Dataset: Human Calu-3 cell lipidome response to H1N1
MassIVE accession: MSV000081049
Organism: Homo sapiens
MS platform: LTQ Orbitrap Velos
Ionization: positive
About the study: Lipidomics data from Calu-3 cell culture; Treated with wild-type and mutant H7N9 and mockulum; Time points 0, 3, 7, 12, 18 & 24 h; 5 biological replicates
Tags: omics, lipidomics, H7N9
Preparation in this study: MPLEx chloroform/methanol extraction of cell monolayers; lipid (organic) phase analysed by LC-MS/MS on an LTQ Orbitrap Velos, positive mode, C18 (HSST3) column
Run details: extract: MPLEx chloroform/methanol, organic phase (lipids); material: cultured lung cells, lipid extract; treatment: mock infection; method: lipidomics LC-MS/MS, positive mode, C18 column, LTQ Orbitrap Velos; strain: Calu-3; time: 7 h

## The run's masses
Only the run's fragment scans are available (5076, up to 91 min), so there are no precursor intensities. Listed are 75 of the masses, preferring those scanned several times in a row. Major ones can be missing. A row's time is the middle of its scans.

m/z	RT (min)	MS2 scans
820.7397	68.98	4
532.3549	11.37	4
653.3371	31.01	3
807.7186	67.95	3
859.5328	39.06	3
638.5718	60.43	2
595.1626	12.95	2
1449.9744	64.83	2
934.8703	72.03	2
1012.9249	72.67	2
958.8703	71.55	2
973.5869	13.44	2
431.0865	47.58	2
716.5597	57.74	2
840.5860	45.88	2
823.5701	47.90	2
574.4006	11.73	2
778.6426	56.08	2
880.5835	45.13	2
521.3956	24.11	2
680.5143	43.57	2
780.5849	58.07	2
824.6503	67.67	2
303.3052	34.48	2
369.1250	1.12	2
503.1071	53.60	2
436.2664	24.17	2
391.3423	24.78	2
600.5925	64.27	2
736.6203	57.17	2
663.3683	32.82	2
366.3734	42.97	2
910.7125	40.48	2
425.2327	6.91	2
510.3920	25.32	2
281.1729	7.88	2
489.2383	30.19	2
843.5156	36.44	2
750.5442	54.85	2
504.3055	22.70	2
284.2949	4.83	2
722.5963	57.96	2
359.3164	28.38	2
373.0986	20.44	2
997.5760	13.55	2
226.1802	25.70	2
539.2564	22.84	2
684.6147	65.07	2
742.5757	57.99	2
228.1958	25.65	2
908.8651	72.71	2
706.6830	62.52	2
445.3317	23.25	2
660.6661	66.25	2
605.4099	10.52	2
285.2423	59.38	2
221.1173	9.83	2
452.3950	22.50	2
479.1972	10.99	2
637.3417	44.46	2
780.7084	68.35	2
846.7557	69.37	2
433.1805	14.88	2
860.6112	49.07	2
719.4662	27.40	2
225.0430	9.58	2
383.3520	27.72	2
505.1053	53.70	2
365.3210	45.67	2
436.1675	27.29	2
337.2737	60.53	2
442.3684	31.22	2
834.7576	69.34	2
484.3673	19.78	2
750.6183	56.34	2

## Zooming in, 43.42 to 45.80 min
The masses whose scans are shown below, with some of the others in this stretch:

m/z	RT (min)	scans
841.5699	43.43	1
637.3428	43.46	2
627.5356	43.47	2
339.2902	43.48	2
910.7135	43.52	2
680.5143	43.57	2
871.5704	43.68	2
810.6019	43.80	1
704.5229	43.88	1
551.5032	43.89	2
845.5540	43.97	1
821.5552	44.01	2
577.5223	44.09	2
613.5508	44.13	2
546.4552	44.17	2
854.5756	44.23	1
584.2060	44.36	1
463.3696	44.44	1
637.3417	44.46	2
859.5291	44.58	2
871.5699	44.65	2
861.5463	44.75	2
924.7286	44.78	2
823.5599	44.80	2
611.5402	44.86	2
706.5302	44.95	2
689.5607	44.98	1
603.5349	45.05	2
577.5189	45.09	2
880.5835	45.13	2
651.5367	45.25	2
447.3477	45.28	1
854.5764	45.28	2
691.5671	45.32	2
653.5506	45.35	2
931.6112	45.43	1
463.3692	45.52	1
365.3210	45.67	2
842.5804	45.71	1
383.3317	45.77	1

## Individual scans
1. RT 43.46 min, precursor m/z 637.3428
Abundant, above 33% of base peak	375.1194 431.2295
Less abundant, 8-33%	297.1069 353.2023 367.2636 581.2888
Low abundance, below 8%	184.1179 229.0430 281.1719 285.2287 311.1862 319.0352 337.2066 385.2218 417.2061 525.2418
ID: Formula only (level 4): C36H41FN8O2, [M+H]+.
Peak assignments: 297.1069 = C22H14F+; 367.2636 = C25H35O2+; 375.1194 = C27H16FO+; 431.2295 = C23H27N8O+; 581.2888 = C33H36FN7O2+•

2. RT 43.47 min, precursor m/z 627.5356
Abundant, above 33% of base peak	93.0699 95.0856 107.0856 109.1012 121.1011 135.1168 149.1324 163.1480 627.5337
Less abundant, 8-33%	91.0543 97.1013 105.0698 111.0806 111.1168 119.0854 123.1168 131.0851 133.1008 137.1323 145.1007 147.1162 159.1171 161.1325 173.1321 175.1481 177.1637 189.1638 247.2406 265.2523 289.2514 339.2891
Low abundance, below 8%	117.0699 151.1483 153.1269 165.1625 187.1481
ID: Ion C41H71O4+, likely [M+H-H2O]+ of C41H72O5; structure open. Class: Glycerolipids.
Peak assignments: 91.0543 = C7H7+; 93.0699 = C7H9+; 95.0856 = C7H11+; 97.1013 = C7H13+; 105.0698 = C8H9+; 107.0856 = C8H11+; 109.1012 = C8H13+; 111.0806 = C7H11O+; 111.1168 = C8H15+; 117.0699 = C9H9+; 119.0854 = C9H11+; 121.1011 = C9H13+; 123.1168 = C9H15+; 131.0851 = C10H11+; 133.1008 = C10H13+; 135.1168 = C10H15+; 137.1323 = C10H17+; 145.1007 = C11H13+; 147.1162 = C11H15+; 149.1324 = C11H17+; 151.1483 = C11H19+; 153.1269 = C10H17O+; 159.1171 = C12H15+; 161.1325 = C12H17+; 163.1480 = C12H19+; 173.1321 = C13H17+; 175.1481 = C13H19+; 177.1637 = C13H21+; 187.1481 = C14H19+; 189.1638 = C14H21+; 265.2523 = C18H33O+; 289.2514 = C20H33O+; 339.2891 = C21H39O3+; 627.5337 = C41H71O4+ (precursor)

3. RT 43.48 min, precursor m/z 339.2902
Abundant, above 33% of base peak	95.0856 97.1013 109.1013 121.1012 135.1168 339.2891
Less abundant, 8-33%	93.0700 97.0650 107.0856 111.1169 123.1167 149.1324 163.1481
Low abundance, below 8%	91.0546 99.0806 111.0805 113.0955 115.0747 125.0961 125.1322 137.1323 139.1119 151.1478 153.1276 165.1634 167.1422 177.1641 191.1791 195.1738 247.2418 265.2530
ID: Ion formula C21H39O3+; adduct and structure open.
Peak assignments: 93.0700 = C7H9+; 95.0856 = C7H11+; 97.0650 = C6H9O+; 97.1013 = C7H13+; 107.0856 = C8H11+; 109.1013 = C8H13+; 111.0805 = C7H11O+; 111.1169 = C8H15+; 121.1012 = C9H13+; 123.1167 = C9H15+; 125.0961 = C8H13O+; 125.1322 = C9H17+; 135.1168 = C10H15+; 137.1323 = C10H17+; 139.1119 = C9H15O+; 149.1324 = C11H17+ (loss of C10H22O3); 151.1478 = C11H19+ (loss of C10H20O3); 153.1276 = C10H17O+ (loss of C11H22O2); 163.1481 = C12H19+ (loss of C9H20O3); 165.1634 = C12H21+ (loss of C9H18O3); 167.1422 = C11H19O+ (loss of C10H20O2); 177.1641 = C13H21+ (loss of C8H18O3); 191.1791 = C14H23+ (loss of C7H16O3); 247.2418 = C18H31+ (loss of C3H8O3); 265.2530 = C18H33O+ (loss of C3H6O2); 339.2891 = C21H39O3+ (precursor)

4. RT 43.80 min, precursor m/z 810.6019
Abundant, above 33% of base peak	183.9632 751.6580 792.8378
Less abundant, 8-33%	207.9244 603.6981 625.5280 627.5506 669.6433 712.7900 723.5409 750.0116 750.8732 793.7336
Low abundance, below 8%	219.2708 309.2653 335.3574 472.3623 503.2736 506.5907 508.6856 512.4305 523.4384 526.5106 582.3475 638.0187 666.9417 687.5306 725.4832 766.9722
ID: Tentative composition C46H85NO8P+. Much of the strong signal is not assigned to this ion.

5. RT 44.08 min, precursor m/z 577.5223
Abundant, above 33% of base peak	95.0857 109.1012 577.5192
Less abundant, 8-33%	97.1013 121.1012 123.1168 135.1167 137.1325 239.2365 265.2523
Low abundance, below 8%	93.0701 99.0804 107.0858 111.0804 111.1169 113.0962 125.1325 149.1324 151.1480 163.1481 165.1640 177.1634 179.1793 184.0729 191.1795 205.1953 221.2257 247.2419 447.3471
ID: Ion formula C37H69O4+; adduct and structure open.
Peak assignments: 93.0701 = C7H9+; 95.0857 = C7H11+; 97.1013 = C7H13+; 107.0858 = C8H11+; 109.1012 = C8H13+; 111.1169 = C8H15+; 121.1012 = C9H13+; 123.1168 = C9H15+; 125.1325 = C9H17+; 135.1167 = C10H15+; 137.1325 = C10H17+; 149.1324 = C11H17+; 151.1480 = C11H19+; 163.1481 = C12H19+; 165.1640 = C12H21+; 177.1634 = C13H21+; 221.2257 = C16H29+; 239.2365 = C16H31O+; 247.2419 = C18H31+; 265.2523 = C18H33O+; 577.5192 = C37H69O4+ (precursor)

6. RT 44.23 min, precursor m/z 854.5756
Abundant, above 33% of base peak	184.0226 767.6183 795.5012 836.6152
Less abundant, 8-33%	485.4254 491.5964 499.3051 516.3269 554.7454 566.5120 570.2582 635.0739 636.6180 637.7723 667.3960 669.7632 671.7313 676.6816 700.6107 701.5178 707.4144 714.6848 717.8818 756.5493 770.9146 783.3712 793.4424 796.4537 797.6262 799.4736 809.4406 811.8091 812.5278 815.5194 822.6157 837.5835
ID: Tentative composition C43H85NO13P+.

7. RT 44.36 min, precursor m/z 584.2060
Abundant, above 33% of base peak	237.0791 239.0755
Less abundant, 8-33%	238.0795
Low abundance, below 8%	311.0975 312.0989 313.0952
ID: Tentative formulas, best first: C29H34N3O8S+, score 0.10.

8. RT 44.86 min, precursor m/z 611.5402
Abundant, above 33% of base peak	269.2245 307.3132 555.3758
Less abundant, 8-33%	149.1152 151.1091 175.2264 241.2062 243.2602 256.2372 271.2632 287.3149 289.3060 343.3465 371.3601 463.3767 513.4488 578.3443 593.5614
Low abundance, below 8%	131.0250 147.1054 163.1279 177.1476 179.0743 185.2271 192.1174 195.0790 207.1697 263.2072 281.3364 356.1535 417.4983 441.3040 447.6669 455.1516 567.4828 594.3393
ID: Tentative composition C41H71O3+.

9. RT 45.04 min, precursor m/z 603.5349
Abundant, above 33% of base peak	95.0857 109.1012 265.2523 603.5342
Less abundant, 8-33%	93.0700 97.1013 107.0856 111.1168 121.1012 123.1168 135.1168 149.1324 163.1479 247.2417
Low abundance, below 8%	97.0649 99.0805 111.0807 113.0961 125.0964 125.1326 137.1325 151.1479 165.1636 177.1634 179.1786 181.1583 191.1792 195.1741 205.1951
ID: Ion C39H71O4+, likely [M+H-H2O]+ of C39H72O5; structure open. Class: Glycerolipids.
Peak assignments: 93.0700 = C7H9+; 95.0857 = C7H11+; 97.1013 = C7H13+; 99.0805 = C6H11O+; 107.0856 = C8H11+; 109.1012 = C8H13+; 111.0807 = C7H11O+; 111.1168 = C8H15+; 113.0961 = C7H13O+; 121.1012 = C9H13+; 123.1168 = C9H15+; 135.1168 = C10H15+; 137.1325 = C10H17+; 149.1324 = C11H17+; 151.1479 = C11H19+; 163.1479 = C12H19+; 165.1636 = C12H21+; 177.1634 = C13H21+; 191.1792 = C14H23+; 247.2417 = C18H31+; 265.2523 = C18H33O+; 603.5342 = C39H71O4+ (precursor)

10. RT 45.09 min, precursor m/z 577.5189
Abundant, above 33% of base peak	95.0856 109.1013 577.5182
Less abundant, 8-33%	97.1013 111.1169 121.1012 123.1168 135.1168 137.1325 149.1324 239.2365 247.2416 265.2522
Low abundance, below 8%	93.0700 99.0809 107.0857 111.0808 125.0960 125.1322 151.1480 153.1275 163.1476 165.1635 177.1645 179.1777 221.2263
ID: Ion formula C37H69O4+; adduct and structure open. Class: Glycerolipids.
Peak assignments: 93.0700 = C7H9+; 95.0856 = C7H11+; 97.1013 = C7H13+; 107.0857 = C8H11+; 109.1013 = C8H13+; 111.1169 = C8H15+; 121.1012 = C9H13+; 123.1168 = C9H15+; 125.1322 = C9H17+; 135.1168 = C10H15+; 137.1325 = C10H17+; 149.1324 = C11H17+; 151.1480 = C11H19+; 153.1275 = C10H17O+; 163.1476 = C12H19+; 165.1635 = C12H21+; 221.2263 = C16H29+; 239.2365 = C16H31O+; 247.2416 = C18H31+; 265.2522 = C18H33O+; 577.5182 = C37H69O4+ (precursor)

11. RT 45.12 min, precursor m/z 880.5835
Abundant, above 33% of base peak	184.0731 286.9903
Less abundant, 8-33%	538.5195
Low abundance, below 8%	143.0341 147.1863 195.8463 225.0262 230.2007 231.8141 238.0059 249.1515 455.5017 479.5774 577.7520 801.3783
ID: Level 3: PC 44:11 | C52H82NO8P | [M+H]+. Sum composition; the individual chains are not resolved.
Peak assignments: 184.0731 = C5H15NO4P+; 538.5195 = C34H68NO3+

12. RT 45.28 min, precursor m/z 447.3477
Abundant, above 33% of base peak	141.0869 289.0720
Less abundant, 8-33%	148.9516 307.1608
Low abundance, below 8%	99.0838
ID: Tentative composition C28H47O4+. Much of the strong signal is not assigned to this ion.

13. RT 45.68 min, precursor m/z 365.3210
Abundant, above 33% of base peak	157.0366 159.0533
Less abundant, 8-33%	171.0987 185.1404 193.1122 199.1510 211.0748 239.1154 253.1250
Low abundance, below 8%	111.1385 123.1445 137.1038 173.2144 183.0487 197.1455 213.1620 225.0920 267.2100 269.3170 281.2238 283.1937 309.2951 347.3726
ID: Tentative composition C27H41+. A better scan would help confirm this.

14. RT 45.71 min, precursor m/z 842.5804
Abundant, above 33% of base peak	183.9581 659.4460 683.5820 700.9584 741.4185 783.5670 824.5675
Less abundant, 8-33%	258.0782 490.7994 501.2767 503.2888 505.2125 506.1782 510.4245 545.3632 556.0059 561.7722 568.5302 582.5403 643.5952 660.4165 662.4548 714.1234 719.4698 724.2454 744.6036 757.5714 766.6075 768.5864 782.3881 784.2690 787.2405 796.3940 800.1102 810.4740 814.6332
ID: Precursor loses H2O to 824.5675, H3PO4 to 744.6036.

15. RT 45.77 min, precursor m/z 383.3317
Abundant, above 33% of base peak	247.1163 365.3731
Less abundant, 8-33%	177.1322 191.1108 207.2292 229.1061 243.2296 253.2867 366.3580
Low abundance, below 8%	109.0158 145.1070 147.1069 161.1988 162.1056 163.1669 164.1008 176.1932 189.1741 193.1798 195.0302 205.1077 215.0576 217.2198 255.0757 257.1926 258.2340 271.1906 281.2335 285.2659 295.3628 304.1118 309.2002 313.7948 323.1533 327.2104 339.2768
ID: Ion formula C27H43O+; adduct and structure open. A better scan would help confirm this.

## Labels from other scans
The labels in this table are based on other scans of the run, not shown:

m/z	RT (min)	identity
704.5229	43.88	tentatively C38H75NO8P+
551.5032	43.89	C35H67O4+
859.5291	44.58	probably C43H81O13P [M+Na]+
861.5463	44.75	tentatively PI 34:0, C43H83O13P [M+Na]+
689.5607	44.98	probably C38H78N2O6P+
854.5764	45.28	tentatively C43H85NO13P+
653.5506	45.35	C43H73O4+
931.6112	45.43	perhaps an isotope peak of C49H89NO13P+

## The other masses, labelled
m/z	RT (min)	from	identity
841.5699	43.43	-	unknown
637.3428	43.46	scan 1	probably C36H41FN8O2 [M+H]+
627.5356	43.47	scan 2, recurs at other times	probably C41H72O5 [M+H-H2O]+ (perhaps background, or a peak's tail)
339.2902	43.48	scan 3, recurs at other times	C21H39O3+ (perhaps background, or a peak's tail)
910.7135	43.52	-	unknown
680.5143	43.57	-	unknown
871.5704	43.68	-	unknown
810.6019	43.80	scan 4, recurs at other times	tentatively C46H85NO8P+ (the spectrum may be mixed) (perhaps background, or a peak's tail)
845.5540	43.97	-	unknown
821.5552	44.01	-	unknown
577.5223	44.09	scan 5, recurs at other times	C37H69O4+ (perhaps background, or a peak's tail)
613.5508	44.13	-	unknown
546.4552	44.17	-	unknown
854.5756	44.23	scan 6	tentatively C43H85NO13P+
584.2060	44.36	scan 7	unknown
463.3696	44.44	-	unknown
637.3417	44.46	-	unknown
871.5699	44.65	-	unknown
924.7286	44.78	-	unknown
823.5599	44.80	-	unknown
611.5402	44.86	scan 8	tentatively C41H71O3+
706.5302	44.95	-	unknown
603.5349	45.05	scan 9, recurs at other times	probably C39H72O5 [M+H-H2O]+ (perhaps background, or a peak's tail)
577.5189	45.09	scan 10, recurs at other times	C37H69O4+ (perhaps background, or a peak's tail)
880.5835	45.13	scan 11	PC 44:11, C52H82NO8P [M+H]+
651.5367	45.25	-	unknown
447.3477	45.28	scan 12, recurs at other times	tentatively C28H47O4+ (the spectrum may be mixed) (perhaps background, or a peak's tail)
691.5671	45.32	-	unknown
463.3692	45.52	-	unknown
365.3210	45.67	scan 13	tentatively C27H41+
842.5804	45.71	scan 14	unknown
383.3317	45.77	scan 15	probably C27H43O+